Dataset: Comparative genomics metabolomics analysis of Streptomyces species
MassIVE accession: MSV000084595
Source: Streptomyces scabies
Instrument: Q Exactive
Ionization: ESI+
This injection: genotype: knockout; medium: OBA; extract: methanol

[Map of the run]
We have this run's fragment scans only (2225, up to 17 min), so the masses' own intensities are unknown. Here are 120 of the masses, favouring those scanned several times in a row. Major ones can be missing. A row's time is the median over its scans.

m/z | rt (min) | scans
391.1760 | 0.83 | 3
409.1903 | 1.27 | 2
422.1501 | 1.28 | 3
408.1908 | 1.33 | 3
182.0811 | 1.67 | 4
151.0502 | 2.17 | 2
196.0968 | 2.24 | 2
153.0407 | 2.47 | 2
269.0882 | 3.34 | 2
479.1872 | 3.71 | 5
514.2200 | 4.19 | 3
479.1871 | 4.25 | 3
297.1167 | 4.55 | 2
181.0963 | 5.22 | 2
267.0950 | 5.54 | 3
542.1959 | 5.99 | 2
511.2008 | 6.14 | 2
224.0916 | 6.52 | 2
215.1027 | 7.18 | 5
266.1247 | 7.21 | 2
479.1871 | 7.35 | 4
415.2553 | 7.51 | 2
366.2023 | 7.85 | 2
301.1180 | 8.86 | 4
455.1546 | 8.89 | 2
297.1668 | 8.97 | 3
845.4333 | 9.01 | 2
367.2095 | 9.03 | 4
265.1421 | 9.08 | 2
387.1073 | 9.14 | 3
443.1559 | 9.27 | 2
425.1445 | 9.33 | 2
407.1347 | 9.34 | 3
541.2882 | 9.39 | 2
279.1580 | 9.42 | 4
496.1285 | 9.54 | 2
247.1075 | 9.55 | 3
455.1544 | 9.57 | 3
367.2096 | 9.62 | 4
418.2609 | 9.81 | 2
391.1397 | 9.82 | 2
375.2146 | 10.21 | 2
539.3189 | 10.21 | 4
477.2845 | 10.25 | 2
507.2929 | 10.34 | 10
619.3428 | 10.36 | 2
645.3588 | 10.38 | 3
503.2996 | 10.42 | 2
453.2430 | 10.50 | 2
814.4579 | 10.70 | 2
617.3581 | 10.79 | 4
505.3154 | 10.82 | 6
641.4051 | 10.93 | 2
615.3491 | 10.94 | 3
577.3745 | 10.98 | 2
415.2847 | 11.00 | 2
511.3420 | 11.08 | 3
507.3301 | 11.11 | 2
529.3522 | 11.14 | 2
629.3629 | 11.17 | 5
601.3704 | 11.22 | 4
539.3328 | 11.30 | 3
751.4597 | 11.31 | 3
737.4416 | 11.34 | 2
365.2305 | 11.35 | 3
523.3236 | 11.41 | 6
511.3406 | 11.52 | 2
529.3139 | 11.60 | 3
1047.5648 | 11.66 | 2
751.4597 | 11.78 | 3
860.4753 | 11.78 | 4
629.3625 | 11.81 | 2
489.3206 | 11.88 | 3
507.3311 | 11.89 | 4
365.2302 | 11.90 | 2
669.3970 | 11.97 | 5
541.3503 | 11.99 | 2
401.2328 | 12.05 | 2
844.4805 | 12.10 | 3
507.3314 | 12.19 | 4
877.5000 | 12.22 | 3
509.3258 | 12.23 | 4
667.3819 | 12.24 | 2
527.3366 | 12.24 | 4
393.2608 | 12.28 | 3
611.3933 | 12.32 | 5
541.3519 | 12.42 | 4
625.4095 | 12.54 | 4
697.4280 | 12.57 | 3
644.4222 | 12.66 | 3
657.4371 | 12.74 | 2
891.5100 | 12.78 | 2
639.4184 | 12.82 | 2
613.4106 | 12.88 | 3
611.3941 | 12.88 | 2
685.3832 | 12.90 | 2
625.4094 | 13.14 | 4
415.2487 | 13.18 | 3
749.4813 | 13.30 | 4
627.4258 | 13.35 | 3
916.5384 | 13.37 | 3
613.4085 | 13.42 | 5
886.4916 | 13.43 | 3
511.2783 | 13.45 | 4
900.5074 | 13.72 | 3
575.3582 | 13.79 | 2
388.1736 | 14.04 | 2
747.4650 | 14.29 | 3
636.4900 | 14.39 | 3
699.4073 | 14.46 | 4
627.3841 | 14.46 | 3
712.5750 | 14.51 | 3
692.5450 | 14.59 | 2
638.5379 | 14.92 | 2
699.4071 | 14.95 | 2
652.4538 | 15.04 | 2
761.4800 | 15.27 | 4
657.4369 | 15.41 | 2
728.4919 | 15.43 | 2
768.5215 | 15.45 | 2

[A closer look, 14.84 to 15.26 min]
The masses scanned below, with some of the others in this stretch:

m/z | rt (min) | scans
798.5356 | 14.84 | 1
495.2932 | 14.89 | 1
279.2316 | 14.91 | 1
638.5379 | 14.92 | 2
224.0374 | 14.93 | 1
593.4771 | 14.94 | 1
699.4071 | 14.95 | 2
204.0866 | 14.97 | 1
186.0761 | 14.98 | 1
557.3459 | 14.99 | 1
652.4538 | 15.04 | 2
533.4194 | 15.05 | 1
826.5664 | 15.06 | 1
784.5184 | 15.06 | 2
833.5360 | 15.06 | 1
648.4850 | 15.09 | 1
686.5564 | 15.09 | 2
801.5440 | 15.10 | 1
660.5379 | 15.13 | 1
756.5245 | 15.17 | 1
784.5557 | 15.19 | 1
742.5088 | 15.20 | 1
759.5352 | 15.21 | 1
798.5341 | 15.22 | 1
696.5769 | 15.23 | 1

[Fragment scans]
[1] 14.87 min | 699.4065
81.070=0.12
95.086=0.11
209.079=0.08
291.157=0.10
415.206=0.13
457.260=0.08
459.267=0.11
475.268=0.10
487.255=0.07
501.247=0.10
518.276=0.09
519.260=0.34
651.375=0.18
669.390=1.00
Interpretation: Best ion formula, uncertain: C38H60NaO10+. This scan alone may not settle the call.

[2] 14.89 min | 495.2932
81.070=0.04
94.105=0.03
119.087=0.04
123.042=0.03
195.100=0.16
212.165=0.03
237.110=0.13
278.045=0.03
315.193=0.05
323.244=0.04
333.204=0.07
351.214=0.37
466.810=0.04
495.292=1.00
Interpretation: Tentatively CCC(OC)C(C)C1OC1C(O)C(C)C=CC=C(C)C1OC(OC)C(OC)C(OC)C1OC or a related isomer (C25H44O8, [M+Na]+). This scan alone may not settle the call.

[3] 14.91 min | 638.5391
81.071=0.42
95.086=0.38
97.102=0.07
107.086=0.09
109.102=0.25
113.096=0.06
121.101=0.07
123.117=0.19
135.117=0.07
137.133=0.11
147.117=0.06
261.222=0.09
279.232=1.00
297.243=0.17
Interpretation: Low-mass fragments fit 137.133 C10H17+, 123.117 C9H15+, 109.102 C8H13+, 107.086 C8H11+, 95.086 C7H11+. Formula: undetermined. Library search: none.

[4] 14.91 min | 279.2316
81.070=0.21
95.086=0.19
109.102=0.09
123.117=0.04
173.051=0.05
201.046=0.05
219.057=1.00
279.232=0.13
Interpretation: The ion is C18H31O2+.

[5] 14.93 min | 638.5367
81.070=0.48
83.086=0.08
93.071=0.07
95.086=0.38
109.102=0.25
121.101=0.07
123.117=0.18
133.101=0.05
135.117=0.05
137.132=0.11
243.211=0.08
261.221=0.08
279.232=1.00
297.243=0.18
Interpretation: Low-mass fragments fit 137.132 C10H17+, 123.117 C9H15+, 109.102 C8H13+, 95.086 C7H11+, 81.070 C6H9+. Ranked ion formulas (unconfirmed): C38H72NO6+ 0.45. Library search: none.

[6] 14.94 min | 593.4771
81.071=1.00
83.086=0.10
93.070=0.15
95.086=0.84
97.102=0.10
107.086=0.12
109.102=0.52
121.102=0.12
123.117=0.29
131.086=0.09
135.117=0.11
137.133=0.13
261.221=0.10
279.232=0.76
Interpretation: The ion is C36H65O6+.

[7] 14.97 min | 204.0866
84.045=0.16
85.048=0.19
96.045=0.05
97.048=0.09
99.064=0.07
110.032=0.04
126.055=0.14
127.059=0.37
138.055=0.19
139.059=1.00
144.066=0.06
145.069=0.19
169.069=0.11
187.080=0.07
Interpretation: The ion is C8H14NO5+. Some main peaks are unassigned, so the spectrum may be mixed.

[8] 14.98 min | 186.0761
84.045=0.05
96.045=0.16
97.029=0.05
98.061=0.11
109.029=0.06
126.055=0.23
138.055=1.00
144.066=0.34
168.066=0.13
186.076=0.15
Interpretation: Fragments: 144.066 C6H10NO3+, 138.055 C7H8NO2+. The ion is C8H12NO4+.

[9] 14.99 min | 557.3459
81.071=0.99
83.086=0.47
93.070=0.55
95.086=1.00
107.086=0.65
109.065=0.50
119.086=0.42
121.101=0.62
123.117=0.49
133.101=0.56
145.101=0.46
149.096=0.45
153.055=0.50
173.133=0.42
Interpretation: Assigned ions: 95.086 C7H11+, 81.071 C6H9+. Ion C33H49O7+, likely [M+H]+ of C33H48O7; structure open.
Possible structures for C33H48O7 [M+H]+ (probability):
- Kazusamycin, CCC(C=CC1OC(=O)C=CC1C)=CC(C)CC=CC(C)=CC(CO)C(=O)C(C)C(O)C(C)CC(C)=CC(=O)O 10%
- none of these 90%

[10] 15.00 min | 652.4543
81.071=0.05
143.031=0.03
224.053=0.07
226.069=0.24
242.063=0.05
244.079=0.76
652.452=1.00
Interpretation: Ion C38H63NNaO6+, likely [M+Na]+ of C38H63NO6; structure open.

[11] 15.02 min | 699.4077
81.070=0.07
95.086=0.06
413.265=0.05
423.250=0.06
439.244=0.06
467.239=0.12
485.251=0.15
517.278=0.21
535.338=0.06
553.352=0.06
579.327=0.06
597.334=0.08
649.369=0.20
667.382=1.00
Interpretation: Precursor loses CH4O to 667.382. Ion C38H60NaO10+, likely [M+Na]+ of C38H60O10; structure open.

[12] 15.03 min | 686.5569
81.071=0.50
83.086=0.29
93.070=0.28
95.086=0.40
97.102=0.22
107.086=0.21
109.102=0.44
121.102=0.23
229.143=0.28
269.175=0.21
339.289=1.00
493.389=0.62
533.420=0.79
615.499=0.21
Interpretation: Assigned ions: 339.289 C21H39O3+, 109.102 C8H13+, 81.071 C6H9+. Best ion formula, uncertain: C39H76NO8+.

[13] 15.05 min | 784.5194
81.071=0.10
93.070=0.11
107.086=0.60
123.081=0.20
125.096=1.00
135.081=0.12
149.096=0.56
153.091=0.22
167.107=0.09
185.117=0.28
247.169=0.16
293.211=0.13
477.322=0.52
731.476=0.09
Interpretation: Tentatively COC1CC(CC2CCC(C)C(C(C)C(=O)O)O2)OC2(OC(C)(C3CCC(C)(C4OC(C5OC(O)(COC(C)=O)C(C)CC5C)CC4C)O3)CC2C)C1C or a related isomer (C42H70O12, [M+NH4]+).
Possible structures for C42H70O12 [M+NH4]+ (probability):
- COC1CC(CC2CCC(C)C(C(C)C(=O)O)O2)OC2(OC(C)(C3CCC(C)(C4OC(C5OC(O)(COC(C)=O)C(C)CC5C)CC4C)O3)CC2C)C1C 39%
- none of these 61%

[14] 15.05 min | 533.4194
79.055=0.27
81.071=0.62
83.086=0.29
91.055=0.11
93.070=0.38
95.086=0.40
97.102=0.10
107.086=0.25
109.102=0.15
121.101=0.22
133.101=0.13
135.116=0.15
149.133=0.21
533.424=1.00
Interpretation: Low-mass fragments fit 107.086 C8H11+, 95.086 C7H11+, 93.070 C7H9+, 83.086 C6H11+, 79.055 C6H7+. Formula: undetermined. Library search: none.

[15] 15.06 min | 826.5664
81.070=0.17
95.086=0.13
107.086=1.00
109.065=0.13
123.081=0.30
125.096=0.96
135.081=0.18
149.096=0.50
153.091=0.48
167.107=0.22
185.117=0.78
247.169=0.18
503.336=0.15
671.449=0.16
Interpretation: Tentatively COC1CC(CC2CCC(C)C(C(C)C(=O)O)O2)OC2(OC(C)(C3CCC(C)(C4OC(C5OC(COC(=O)C(C)C)(OC)C(C)CC5C)CC4C)O3)CC2C)C1C or a related isomer (C45H76O12, [M+NH4]+).
Possible structures for C45H76O12 [M+NH4]+ (probability):
- COC1CC(CC2CCC(C)C(C(C)C(=O)O)O2)OC2(OC(C)(C3CCC(C)(C4OC(C5OC(COC(=O)C(C)C)(OC)C(C)CC5C)CC4C)O3)CC2C)C1C 18%
- COC(=O)C(C)C1OC(CC2CC(OC)C(C)C3(O2)OC(C)(C2CCC(C)(C4OC(C5OC(O)(COC(=O)C(C)C)C(C)CC5C)CC4C)O2)CC3C)CCC1C (in silico) 3%
- none of these 79%

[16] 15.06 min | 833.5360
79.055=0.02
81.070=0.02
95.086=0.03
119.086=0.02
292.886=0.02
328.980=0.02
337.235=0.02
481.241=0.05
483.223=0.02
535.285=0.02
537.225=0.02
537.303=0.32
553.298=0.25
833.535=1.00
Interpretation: Low-mass fragments fit 119.086 C9H11+, 95.086 C7H11+, 81.070 C6H9+, 79.055 C6H7+. Formula: undetermined. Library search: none.

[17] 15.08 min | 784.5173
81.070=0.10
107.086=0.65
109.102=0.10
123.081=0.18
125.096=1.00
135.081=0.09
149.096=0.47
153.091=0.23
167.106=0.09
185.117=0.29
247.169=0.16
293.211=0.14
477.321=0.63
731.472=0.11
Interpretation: Fragment formulas: 477.321 C28H45O6+, 125.096 C8H13O+, 107.086 C8H11+. Tentatively COC1CC(CC2CCC(C)C(C(C)C(=O)O)O2)OC2(OC(C)(C3CCC(C)(C4OC(C5OC(O)(COC(C)=O)C(C)CC5C)CC4C)O3)CC2C)C1C or a related isomer (C42H70O12, [M+NH4]+).
Possible structures for C42H70O12 [M+NH4]+ (probability):
- COC1CC(CC2CCC(C)C(C(C)C(=O)O)O2)OC2(OC(C)(C3CCC(C)(C4OC(C5OC(O)(COC(C)=O)C(C)CC5C)CC4C)O3)CC2C)C1C 39%
- none of these 61%

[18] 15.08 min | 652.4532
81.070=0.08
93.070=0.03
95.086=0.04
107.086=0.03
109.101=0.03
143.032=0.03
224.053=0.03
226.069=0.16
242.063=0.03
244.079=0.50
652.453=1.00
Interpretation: Assigned product ions: 244.079 C8H15NNaO6+, 226.069 C8H13NNaO5+. Ion C38H63NNaO6+, likely [M+Na]+ of C38H63NO6; structure open.

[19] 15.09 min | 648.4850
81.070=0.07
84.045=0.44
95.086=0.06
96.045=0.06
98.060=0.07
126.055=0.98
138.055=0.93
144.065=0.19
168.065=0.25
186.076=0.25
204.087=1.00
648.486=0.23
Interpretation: Fragments: 204.087 C8H14NO5+, 126.055 C6H8NO2+. Best ion formula, uncertain: C38H66NO7+.

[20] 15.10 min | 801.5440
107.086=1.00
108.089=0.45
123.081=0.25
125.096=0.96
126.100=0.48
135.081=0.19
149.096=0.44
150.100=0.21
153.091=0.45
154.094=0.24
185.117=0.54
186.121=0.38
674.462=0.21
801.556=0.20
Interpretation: Low-mass fragments fit 149.096 C10H13O+, 135.081 C9H11O+, 125.096 C8H13O+, 123.081 C8H11O+, 107.086 C8H11+. Formula: undetermined. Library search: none.

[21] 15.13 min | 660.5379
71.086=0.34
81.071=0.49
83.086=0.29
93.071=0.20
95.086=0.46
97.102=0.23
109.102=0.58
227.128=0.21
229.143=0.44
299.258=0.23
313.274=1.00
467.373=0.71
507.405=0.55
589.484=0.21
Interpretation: Best ion formula, uncertain: C37H74NO8+.

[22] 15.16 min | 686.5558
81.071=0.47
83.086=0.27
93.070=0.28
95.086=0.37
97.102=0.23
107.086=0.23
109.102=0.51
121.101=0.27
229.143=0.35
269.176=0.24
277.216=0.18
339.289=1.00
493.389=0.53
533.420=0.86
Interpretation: Fragment formulas: 339.289 C21H39O3+, 109.102 C8H13+, 95.086 C7H11+, 81.071 C6H9+. Best ion formula, uncertain: C39H76NO8+.

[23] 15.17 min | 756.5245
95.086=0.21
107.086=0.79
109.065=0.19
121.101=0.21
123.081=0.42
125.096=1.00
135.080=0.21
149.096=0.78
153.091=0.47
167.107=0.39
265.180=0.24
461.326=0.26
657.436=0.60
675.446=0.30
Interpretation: Fragment formulas: 657.436 C39H61O8+, 153.091 C9H13O2+, 149.096 C10H13O+, 125.096 C8H13O+, 123.081 C8H11O+, 107.086 C8H11+. Tentatively COCC1(O)OC(C2CC(C)C(C3(C)CCC(C4(C)CC(C)C5(OC(CC6CCC(C)C(C(C)C(=O)O)O6)CC(OC)C5C)O4)O3)O2)C(C)CC1C or a related isomer (C41H70O11, [M+NH4]+).

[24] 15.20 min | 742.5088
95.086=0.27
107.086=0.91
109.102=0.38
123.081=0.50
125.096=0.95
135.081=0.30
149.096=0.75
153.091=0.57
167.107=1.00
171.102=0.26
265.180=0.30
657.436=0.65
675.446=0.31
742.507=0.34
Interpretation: Tentatively Nigericin, COC1CC(CC2CCC(C)C(C(C)C(=O)O)O2)OC2(OC(C)(C3CCC(C)(C4OC(C5OC(O)(CO)C(C)CC5C)CC4C)O3)CC2C)C1C (C40H68O11, [M+NH4]+).
Possible structures for C40H68O11 [M+NH4]+ (probability):
- Nigericin, COC1CC(CC2CCC(C)C(C(C)C(=O)O)O2)OC2(OC(C)(C3CCC(C)(C4OC(C5OC(O)(CO)C(C)CC5C)CC4C)O3)CC2C)C1C 53%
- Abierixin, COC1CC(CC(O)CCC(C)C=C(C)C(=O)O)OC2(OC(C)(C3CCC(C)(C4OC(C5OC(O)(CO)C(C)CC5C)CC4C)O3)CC2C)C1C 12%
- CC1CC(C)C(O)(CO)OC1C1CC(C)C(C2(C)CCC(C3(C)CC(C)C4(OC(CC5CCC(C)C(C(C)C(=O)O)O5)CC(CO)C4C)O3)O2)O1 4%
- none of these 31%

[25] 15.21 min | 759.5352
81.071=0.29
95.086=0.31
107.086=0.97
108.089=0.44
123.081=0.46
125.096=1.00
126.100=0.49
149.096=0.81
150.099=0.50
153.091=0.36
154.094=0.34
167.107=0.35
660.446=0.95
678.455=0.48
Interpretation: Best ion formula, uncertain: C40H75N2O11+. Another ion of the same compound would help confirm this.

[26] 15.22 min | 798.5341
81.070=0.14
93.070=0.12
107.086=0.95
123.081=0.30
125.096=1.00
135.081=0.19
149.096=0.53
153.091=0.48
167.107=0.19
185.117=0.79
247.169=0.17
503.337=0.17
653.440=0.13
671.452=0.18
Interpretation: Fragments: 185.117 C10H17O3+, 149.096 C10H13O+, 125.096 C8H13O+, 107.086 C8H11+. Tentatively COC(=O)C(C)C1OC(CC2CC(OC)C(C)C3(O2)OC(C)(C2CCC(C)(C4OC(C5OC(O)(COC(C)=O)C(C)CC5C)CC4C)O2)CC3C)CCC1C or a related isomer (C43H72O12, [M+NH4]+).
Possible structures for C43H72O12 [M+NH4]+ (probability):
- COC(=O)C(C)C1OC(CC2CC(OC)C(C)C3(O2)OC(C)(C2CCC(C)(C4OC(C5OC(O)(COC(C)=O)C(C)CC5C)CC4C)O2)CC3C)CCC1C 27%
- COC1CC(CC2CCC(C)C(C(C)C(=O)O)O2)OC2(OC(C)(C3CCC(C)(C4OC(C5OC(COC(C)=O)(OC)C(C)CC5C)CC4C)O3)CC2C)C1C (in silico) 3%
- none of these 70%

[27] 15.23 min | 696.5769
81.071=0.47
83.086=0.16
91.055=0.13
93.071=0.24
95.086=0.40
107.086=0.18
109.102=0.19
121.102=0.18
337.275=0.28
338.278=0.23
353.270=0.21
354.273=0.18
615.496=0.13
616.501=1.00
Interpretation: Fragments: 353.270 C21H37O4+, 337.275 C21H37O3+, 109.102 C8H13+, 95.086 C7H11+, 93.071 C7H9+, 81.071 C6H9+. Best ion formula, uncertain: C41H78NO7+.

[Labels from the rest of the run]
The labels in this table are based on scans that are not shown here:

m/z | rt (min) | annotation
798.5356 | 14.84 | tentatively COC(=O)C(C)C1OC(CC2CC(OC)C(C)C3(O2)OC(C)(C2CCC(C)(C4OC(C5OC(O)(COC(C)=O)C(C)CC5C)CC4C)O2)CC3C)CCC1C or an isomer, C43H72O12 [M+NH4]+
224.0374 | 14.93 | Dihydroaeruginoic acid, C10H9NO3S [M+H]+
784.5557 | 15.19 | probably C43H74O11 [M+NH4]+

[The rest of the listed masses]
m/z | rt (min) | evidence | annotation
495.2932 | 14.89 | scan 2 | tentatively CCC(OC)C(C)C1OC1C(O)C(C)C=CC=C(C)C1OC(OC)C(OC)C(OC)C1OC or an isomer, C25H44O8 [M+Na]+
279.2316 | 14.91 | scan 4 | probably C18H31O2+
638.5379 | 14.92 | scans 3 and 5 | not assigned
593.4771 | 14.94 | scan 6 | C36H65O6+
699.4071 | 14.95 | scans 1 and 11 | probably C38H60O10 [M+Na]+
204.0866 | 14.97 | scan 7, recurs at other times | probably C8H14NO5+ (the spectrum may be mixed) (perhaps background, or a peak's tail)
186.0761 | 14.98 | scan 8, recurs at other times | C8H12NO4+ (perhaps background, or a peak's tail)
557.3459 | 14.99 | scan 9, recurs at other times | probably C33H48O7 [M+H]+ (perhaps background, or a peak's tail)
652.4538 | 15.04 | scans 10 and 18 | probably C38H63NO6 [M+Na]+
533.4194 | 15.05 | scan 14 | not assigned
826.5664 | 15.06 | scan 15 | tentatively COC1CC(CC2CCC(C)C(C(C)C(=O)O)O2)OC2(OC(C)(C3CCC(C)(C4OC(C5OC(COC(=O)C(C)C)(OC)C(C)CC5C)CC4C)O3)CC2C)C1C or an isomer, C45H76O12 [M+NH4]+
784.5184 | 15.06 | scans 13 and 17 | tentatively COC1CC(CC2CCC(C)C(C(C)C(=O)O)O2)OC2(OC(C)(C3CCC(C)(C4OC(C5OC(O)(COC(C)=O)C(C)CC5C)CC4C)O3)CC2C)C1C or an isomer, C42H70O12 [M+NH4]+
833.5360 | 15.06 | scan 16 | not assigned
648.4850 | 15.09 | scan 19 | tentatively C38H66NO7+
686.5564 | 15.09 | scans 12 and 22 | tentatively C39H76NO8+
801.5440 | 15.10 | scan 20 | not assigned
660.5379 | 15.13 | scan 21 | tentatively C37H74NO8+
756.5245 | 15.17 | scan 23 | tentatively COCC1(O)OC(C2CC(C)C(C3(C)CCC(C4(C)CC(C)C5(OC(CC6CCC(C)C(C(C)C(=O)O)O6)CC(OC)C5C)O4)O3)O2)C(C)CC1C or an isomer, C41H70O11 [M+NH4]+
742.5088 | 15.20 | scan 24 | tentatively Nigericin, C40H68O11 [M+NH4]+
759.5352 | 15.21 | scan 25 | tentatively C40H75N2O11+
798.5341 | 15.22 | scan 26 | tentatively COC(=O)C(C)C1OC(CC2CC(OC)C(C)C3(O2)OC(C)(C2CCC(C)(C4OC(C5OC(O)(COC(C)=O)C(C)CC5C)CC4C)O2)CC3C)CCC1C or an isomer, C43H72O12 [M+NH4]+
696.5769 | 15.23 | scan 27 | tentatively C41H78NO7+